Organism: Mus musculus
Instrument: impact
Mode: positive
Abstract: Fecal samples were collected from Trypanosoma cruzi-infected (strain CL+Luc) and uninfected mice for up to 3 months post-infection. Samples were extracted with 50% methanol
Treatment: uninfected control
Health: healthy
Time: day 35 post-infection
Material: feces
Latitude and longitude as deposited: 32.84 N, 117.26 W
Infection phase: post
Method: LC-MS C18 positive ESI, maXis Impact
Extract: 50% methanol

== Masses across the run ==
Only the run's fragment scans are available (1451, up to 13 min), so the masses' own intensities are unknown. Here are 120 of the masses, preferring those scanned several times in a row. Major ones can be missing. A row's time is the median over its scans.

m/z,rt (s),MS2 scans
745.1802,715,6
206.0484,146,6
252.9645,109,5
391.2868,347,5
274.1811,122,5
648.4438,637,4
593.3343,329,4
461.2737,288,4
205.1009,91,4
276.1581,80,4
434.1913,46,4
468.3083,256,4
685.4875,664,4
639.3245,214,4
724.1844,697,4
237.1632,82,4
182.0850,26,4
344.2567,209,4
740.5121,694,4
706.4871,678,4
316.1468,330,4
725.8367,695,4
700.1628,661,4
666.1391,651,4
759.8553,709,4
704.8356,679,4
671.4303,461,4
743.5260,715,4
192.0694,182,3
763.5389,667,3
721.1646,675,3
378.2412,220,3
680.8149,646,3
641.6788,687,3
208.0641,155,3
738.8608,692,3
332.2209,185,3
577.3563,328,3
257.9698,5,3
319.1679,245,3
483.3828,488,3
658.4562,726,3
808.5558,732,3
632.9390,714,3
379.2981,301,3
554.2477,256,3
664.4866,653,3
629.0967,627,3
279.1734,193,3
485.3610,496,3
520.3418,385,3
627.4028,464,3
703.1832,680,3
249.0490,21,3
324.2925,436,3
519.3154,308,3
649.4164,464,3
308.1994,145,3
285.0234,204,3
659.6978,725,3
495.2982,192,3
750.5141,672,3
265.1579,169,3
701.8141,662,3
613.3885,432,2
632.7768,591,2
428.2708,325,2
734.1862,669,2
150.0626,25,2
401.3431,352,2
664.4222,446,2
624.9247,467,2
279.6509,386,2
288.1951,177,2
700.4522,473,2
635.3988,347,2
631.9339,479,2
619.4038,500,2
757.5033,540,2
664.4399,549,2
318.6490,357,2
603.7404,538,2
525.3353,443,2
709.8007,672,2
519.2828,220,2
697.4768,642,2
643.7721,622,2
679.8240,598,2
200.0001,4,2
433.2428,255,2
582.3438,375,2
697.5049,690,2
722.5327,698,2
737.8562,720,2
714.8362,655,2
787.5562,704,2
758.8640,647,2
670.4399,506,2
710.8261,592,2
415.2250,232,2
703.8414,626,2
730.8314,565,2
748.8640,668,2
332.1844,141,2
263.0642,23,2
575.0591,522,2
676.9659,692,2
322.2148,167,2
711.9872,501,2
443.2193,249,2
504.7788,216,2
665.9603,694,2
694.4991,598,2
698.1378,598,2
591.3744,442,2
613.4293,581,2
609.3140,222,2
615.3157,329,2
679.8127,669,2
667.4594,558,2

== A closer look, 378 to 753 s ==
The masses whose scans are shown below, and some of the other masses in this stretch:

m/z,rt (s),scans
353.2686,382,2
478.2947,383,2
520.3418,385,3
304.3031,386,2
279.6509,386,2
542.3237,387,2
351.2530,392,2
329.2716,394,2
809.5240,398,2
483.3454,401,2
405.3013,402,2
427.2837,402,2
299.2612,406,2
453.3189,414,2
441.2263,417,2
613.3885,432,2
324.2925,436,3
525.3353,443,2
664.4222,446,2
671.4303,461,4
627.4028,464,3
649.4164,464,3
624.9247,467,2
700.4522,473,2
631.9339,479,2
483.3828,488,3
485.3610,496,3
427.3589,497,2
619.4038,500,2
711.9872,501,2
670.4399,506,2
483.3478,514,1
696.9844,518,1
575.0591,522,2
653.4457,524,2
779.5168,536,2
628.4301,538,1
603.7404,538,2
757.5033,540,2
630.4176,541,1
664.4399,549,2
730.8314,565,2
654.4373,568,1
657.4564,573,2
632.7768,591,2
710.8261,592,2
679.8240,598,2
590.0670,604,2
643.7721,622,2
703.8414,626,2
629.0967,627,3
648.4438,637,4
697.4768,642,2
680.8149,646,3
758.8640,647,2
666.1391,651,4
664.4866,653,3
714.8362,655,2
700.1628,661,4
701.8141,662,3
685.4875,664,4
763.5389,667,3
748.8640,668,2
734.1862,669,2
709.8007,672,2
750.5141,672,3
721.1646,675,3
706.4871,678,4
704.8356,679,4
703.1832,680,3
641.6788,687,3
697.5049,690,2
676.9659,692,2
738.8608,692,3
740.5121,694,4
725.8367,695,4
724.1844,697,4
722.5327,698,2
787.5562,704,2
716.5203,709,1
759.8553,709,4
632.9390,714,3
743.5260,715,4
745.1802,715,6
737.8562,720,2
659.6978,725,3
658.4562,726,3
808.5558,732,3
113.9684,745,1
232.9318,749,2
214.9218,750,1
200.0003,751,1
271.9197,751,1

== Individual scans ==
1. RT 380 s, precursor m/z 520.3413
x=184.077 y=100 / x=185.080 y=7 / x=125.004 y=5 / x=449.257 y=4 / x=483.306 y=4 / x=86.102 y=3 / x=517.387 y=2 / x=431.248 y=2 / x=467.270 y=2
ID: C26H51NO7P+; most likely C26H50NO7P as [M+H]+. No structure assigned. Class: Glycerophospholipids.
Peaks: 184.077 C12H10NO+

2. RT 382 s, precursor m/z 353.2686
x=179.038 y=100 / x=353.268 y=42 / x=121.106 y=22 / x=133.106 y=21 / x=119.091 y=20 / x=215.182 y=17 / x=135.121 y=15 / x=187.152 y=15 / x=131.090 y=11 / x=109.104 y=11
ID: Best ion formula, uncertain: C21H37O4+. A better scan would help confirm this. Some main peaks are unassigned, so the spectrum may be mixed.

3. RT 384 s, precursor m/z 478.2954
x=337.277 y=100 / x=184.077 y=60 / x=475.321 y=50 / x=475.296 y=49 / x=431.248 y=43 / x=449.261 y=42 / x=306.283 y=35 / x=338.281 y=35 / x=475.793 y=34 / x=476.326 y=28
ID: Best ion formula, uncertain: C23H45NO7P+. Class: Glycerophospholipids.
Peaks: 337.277 C21H37O3+ loss of C2H8NO4P; 306.283 C20H36NO+ loss of C3H9O6P; 184.077 C12H10NO+

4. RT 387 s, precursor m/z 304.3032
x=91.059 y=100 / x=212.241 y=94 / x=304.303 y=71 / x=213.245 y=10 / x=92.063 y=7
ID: Best ion formula, uncertain: C21H38N+. A better scan would help confirm this. Some main peaks are unassigned, so the spectrum may be mixed.

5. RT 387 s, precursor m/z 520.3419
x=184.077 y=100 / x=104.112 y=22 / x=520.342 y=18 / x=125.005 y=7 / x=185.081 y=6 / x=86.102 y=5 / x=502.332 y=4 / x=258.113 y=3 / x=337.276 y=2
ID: C26H51NO7P+; most likely C26H50NO7P as [M+H]+. No structure assigned. Class: Glycerophospholipids.
Peaks: 520.342 precursor; 502.332 C26H49NO6P+ loss of H2O; 184.077 C12H10NO+

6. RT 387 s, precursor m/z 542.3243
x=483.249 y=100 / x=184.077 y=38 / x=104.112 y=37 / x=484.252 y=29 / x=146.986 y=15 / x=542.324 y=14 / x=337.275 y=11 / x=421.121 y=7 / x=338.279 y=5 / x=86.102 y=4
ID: Elutes with scan 1, and together they fit one molecule, C26H50NO7P, as [M+H]+ there and [M+Na]+ here. A weak lead: LPC 18:2, C26H50NO7P, [M+Na]+. A better scan would help confirm this.
Peaks: 542.324 precursor; 483.249 C23H41NaO7P+ loss of C3H9N; 184.077 C12H10NO+; 146.986 C4H4O4P+

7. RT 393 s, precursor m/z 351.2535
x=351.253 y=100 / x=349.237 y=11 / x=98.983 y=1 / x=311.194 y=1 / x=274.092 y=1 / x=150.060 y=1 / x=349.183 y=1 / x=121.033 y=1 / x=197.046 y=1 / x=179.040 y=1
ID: The ion is C19H36NaO4+. This ion alone may not settle the call.

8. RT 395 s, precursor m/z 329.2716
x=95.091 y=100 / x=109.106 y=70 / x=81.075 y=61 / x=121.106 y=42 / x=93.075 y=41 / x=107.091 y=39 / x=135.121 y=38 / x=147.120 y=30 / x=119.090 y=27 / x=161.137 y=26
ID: The ion is C19H37O4+. Some main peaks are unassigned, so the spectrum may be mixed.

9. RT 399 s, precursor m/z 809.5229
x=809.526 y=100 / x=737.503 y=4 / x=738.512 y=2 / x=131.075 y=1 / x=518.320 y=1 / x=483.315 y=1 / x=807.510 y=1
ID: Best ion formula, uncertain: C39H78NaO15+. This ion alone may not settle the call.
Peaks: 809.526 precursor; 483.315 C23H47O10+

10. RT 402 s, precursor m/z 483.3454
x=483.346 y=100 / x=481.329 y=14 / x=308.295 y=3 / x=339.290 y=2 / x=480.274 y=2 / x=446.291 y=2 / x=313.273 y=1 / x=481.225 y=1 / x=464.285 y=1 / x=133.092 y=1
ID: Ranked ion formulas (unconfirmed): C26H47N2O6+, score 0.10. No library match.

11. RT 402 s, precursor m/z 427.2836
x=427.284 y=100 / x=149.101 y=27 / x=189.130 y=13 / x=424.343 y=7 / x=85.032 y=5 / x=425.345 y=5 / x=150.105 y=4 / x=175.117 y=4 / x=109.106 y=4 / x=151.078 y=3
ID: The ion is C25H40NaO4+. This ion alone may not settle the call.

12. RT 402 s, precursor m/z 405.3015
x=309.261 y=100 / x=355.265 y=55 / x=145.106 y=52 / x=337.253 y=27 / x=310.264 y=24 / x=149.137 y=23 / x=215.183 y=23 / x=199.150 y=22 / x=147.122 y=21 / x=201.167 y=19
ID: The ion is C25H41O4+. A better scan would help confirm this.

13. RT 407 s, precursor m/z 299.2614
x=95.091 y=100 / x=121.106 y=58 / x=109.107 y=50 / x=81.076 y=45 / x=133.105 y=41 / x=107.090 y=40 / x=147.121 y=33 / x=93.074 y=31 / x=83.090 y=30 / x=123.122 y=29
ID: Best ion formula, uncertain: C18H35O3+. A better scan would help confirm this. Some main peaks are unassigned, so the spectrum may be mixed.

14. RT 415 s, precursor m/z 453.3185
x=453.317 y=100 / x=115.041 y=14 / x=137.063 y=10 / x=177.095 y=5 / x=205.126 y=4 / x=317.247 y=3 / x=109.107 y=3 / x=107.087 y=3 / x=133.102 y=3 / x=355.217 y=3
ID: Best ion formula, uncertain: C24H46NaO6+. A better scan would help confirm this.

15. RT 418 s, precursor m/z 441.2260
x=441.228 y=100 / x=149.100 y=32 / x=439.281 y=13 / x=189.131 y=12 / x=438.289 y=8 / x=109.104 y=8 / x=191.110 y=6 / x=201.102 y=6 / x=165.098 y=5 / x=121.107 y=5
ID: Best ion formula, uncertain: C24H34NaO6+. A better scan would help confirm this.

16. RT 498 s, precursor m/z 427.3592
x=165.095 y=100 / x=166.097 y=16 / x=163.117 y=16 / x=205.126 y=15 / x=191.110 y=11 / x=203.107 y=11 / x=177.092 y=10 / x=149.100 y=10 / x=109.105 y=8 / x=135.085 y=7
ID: Best ion formula, uncertain: C29H47O2+. A better scan would help confirm this. Some main peaks are unassigned, so the spectrum may be mixed.

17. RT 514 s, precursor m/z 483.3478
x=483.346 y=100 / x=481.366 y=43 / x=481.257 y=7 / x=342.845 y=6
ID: Best ion formula, uncertain: C29H48NaO4+. This ion alone may not settle the call.

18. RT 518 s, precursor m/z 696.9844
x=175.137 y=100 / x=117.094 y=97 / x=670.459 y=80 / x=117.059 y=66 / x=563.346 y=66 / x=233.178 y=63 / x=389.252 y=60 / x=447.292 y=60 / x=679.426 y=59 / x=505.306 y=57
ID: No confident formula. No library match.

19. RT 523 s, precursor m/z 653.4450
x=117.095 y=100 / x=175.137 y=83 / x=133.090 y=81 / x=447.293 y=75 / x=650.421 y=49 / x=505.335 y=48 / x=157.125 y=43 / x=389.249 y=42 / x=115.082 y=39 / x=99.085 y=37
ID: No confident formula. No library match.

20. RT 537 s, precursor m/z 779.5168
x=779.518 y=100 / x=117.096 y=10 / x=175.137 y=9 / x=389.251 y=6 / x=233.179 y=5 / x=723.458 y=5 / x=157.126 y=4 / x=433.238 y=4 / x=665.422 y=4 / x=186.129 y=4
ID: Mass differences fit C4H8 to 723.458. No confident formula. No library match.

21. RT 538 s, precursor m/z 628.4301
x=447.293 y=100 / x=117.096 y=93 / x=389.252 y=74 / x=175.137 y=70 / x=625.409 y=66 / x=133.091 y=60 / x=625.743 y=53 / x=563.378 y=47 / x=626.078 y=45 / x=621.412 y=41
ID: Reads as siloxane background ion. A better scan would help confirm this.

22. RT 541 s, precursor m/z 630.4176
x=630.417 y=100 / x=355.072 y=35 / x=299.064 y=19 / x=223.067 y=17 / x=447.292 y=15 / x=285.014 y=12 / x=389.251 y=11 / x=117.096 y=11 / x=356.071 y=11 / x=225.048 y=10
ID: Reads as siloxane background ion. A better scan would help confirm this.

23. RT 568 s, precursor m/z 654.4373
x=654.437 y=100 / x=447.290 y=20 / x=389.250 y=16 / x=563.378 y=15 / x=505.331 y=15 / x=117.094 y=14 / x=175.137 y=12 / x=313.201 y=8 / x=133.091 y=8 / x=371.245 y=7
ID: Mass differences fit C3H9NO2 to 563.378. No confident formula. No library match.

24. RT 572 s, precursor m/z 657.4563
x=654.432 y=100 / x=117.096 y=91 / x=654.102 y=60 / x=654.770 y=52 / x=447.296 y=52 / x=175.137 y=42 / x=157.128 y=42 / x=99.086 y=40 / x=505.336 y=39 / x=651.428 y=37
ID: Best ion formula, uncertain: C34H66NaO10+. The call may need more than this one scan. Some main peaks are unassigned, so the spectrum may be mixed.

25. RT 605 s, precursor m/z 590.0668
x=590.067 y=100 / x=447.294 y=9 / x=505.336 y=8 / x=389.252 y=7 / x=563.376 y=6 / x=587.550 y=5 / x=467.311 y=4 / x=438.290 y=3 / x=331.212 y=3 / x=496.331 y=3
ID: Reads as inorganic or metal-containing ion. A better scan would help confirm this.

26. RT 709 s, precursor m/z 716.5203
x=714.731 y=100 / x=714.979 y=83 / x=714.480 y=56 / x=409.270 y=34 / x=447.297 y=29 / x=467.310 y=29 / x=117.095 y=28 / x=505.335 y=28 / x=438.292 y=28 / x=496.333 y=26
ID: Best ion formula, uncertain: C35H74NO13+. The call may need more than this one scan. Some main peaks are unassigned, so the spectrum may be mixed.

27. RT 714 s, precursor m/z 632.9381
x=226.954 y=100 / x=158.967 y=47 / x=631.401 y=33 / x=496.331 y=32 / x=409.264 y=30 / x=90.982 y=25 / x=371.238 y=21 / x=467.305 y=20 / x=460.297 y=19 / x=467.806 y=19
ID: Reads as inorganic or metal-containing ion. A better scan would help confirm this.

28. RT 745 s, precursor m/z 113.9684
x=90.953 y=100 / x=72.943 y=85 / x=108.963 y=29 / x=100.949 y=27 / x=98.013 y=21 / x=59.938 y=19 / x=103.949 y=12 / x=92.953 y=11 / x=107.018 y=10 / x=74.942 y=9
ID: Reads as inorganic or metal-containing ion.

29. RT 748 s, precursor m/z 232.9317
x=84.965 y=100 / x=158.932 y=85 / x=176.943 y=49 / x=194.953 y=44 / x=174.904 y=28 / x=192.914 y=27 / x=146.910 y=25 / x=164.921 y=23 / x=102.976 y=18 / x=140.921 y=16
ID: Reads as inorganic or metal-containing ion.

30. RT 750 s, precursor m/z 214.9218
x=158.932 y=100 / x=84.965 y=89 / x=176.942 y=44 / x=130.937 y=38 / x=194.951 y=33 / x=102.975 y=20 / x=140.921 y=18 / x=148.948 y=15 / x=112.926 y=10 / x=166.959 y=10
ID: Reads as inorganic or metal-containing ion.

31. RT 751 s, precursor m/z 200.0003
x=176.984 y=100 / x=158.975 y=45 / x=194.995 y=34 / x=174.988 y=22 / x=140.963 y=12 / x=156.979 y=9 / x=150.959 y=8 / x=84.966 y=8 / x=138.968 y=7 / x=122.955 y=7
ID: Reads as inorganic or metal-containing ion.

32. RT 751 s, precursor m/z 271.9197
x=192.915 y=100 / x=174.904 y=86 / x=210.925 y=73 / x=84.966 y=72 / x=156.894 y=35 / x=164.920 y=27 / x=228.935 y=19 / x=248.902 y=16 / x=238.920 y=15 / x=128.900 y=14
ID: Reads as inorganic or metal-containing ion.

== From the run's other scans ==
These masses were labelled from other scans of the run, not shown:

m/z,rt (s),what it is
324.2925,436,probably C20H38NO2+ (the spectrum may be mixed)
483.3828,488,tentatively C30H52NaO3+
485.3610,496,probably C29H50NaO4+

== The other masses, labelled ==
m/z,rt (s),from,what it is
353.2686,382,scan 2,tentatively C21H37O4+ (the spectrum may be mixed)
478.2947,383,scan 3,tentatively C23H45NO7P+
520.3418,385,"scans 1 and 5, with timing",probably [M+H]+ of the molecule that gives 542.3237 (tentatively LPC 18:2)
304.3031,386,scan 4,tentatively C21H38N+ (the spectrum may be mixed)
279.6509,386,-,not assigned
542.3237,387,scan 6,"tentatively LPC 18:2, C26H50NO7P [M+Na]+"
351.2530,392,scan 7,probably C19H36NaO4+
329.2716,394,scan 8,probably C19H37O4+ (the spectrum may be mixed)
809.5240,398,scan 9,tentatively C39H78NaO15+
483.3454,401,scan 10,not assigned
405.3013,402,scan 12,probably C25H41O4+
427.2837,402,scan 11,probably C25H40NaO4+
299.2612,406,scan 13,tentatively C18H35O3+ (the spectrum may be mixed)
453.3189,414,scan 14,tentatively C24H46NaO6+
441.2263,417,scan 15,tentatively C24H34NaO6+
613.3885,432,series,"probably an ethoxylated polymer, in a series 44.026 Da apart in neutral mass"
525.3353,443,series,"probably an ethoxylated polymer, in a series 44.026 Da apart in neutral mass"
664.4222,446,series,"probably an ethoxylated polymer, in a series 44.026 Da apart in neutral mass"
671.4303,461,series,"probably an ethoxylated polymer, in a series 44.026 Da apart in neutral mass"
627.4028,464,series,"probably an ethoxylated polymer, in a series 44.026 Da apart in neutral mass"
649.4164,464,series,"probably an ethoxylated polymer, in a series 44.026 Da apart in neutral mass"
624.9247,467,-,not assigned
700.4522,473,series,"probably an ethoxylated polymer, in a series 44.026 Da apart in neutral mass"
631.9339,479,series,"probably an ethoxylated polymer, in a series 44.026 Da apart in neutral mass"
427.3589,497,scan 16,tentatively C29H47O2+ (the spectrum may be mixed)
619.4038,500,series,"probably an ethoxylated polymer, in a series 44.026 Da apart in neutral mass"
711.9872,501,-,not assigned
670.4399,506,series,"probably an ethoxylated polymer, in a series 44.026 Da apart in neutral mass"
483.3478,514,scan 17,tentatively C29H48NaO4+
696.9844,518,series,"probably an ethoxylated polymer, in a series 44.026 Da apart in neutral mass"
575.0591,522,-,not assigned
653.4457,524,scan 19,not assigned
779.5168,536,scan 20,not assigned
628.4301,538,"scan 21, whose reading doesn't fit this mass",not assigned
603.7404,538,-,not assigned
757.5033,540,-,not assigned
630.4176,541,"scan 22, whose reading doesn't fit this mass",not assigned
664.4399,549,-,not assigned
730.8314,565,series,"probably an ethoxylated polymer, in a series 44.026 Da apart in neutral mass"
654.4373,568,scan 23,not assigned
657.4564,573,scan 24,"tentatively C34H66NaO10+ (the spectrum may be mixed), in a PEG-type series, so probably a contaminant"
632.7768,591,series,"probably an ethoxylated polymer, in a series 44.026 Da apart in neutral mass"
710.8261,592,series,"probably an ethoxylated polymer, in a series 44.026 Da apart in neutral mass"
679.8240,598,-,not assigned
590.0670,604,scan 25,probably an inorganic or metal-containing ion
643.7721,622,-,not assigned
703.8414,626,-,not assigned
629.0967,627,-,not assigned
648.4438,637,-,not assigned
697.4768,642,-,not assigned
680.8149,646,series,"probably an ethoxylated polymer, in a series 44.026 Da apart in neutral mass"
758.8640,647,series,"probably an ethoxylated polymer, in a series 44.026 Da apart in neutral mass"
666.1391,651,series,"probably an ethoxylated polymer, in a series 44.026 Da apart in neutral mass"
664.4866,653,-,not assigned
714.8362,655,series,"probably an ethoxylated polymer, in a series 44.026 Da apart in neutral mass"
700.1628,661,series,"probably an ethoxylated polymer, in a series 44.026 Da apart in neutral mass"
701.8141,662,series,"probably an ethoxylated polymer, in a series 44.026 Da apart in neutral mass"
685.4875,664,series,"probably an ethoxylated polymer, in a series 44.026 Da apart in neutral mass"
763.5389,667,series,"probably an ethoxylated polymer, in a series 44.026 Da apart in neutral mass"
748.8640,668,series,"probably an ethoxylated polymer, in a series 44.026 Da apart in neutral mass"
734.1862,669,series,"probably an ethoxylated polymer, in a series 44.026 Da apart in neutral mass"
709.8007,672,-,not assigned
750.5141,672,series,"probably an ethoxylated polymer, in a series 44.026 Da apart in neutral mass"
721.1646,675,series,"probably an ethoxylated polymer, in a series 44.026 Da apart in neutral mass"
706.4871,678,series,"probably an ethoxylated polymer, in a series 44.026 Da apart in neutral mass"
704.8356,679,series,"probably an ethoxylated polymer, in a series 44.026 Da apart in neutral mass"
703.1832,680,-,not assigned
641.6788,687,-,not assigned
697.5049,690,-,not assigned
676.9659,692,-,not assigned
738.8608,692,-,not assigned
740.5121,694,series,"probably an ethoxylated polymer, in a series 44.026 Da apart in neutral mass"
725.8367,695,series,"probably an ethoxylated polymer, in a series 44.026 Da apart in neutral mass"
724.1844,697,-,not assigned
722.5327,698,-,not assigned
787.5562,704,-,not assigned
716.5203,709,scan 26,tentatively C35H74NO13+ (the spectrum may be mixed)
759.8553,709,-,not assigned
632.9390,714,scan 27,probably an inorganic or metal-containing ion
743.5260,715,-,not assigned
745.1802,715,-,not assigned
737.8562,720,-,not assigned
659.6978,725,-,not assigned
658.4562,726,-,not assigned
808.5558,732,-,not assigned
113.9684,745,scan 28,probably an inorganic or metal-containing ion
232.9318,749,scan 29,probably an inorganic or metal-containing ion
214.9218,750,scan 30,probably an inorganic or metal-containing ion
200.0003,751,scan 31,probably an inorganic or metal-containing ion
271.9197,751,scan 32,probably an inorganic or metal-containing ion

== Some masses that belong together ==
- At 387 s, 2 masses probably come from one molecule, tentatively LPC 18:2 (C26H50NO7P): 542.3237 [M+Na]+ and 520.3418 [M+H]+.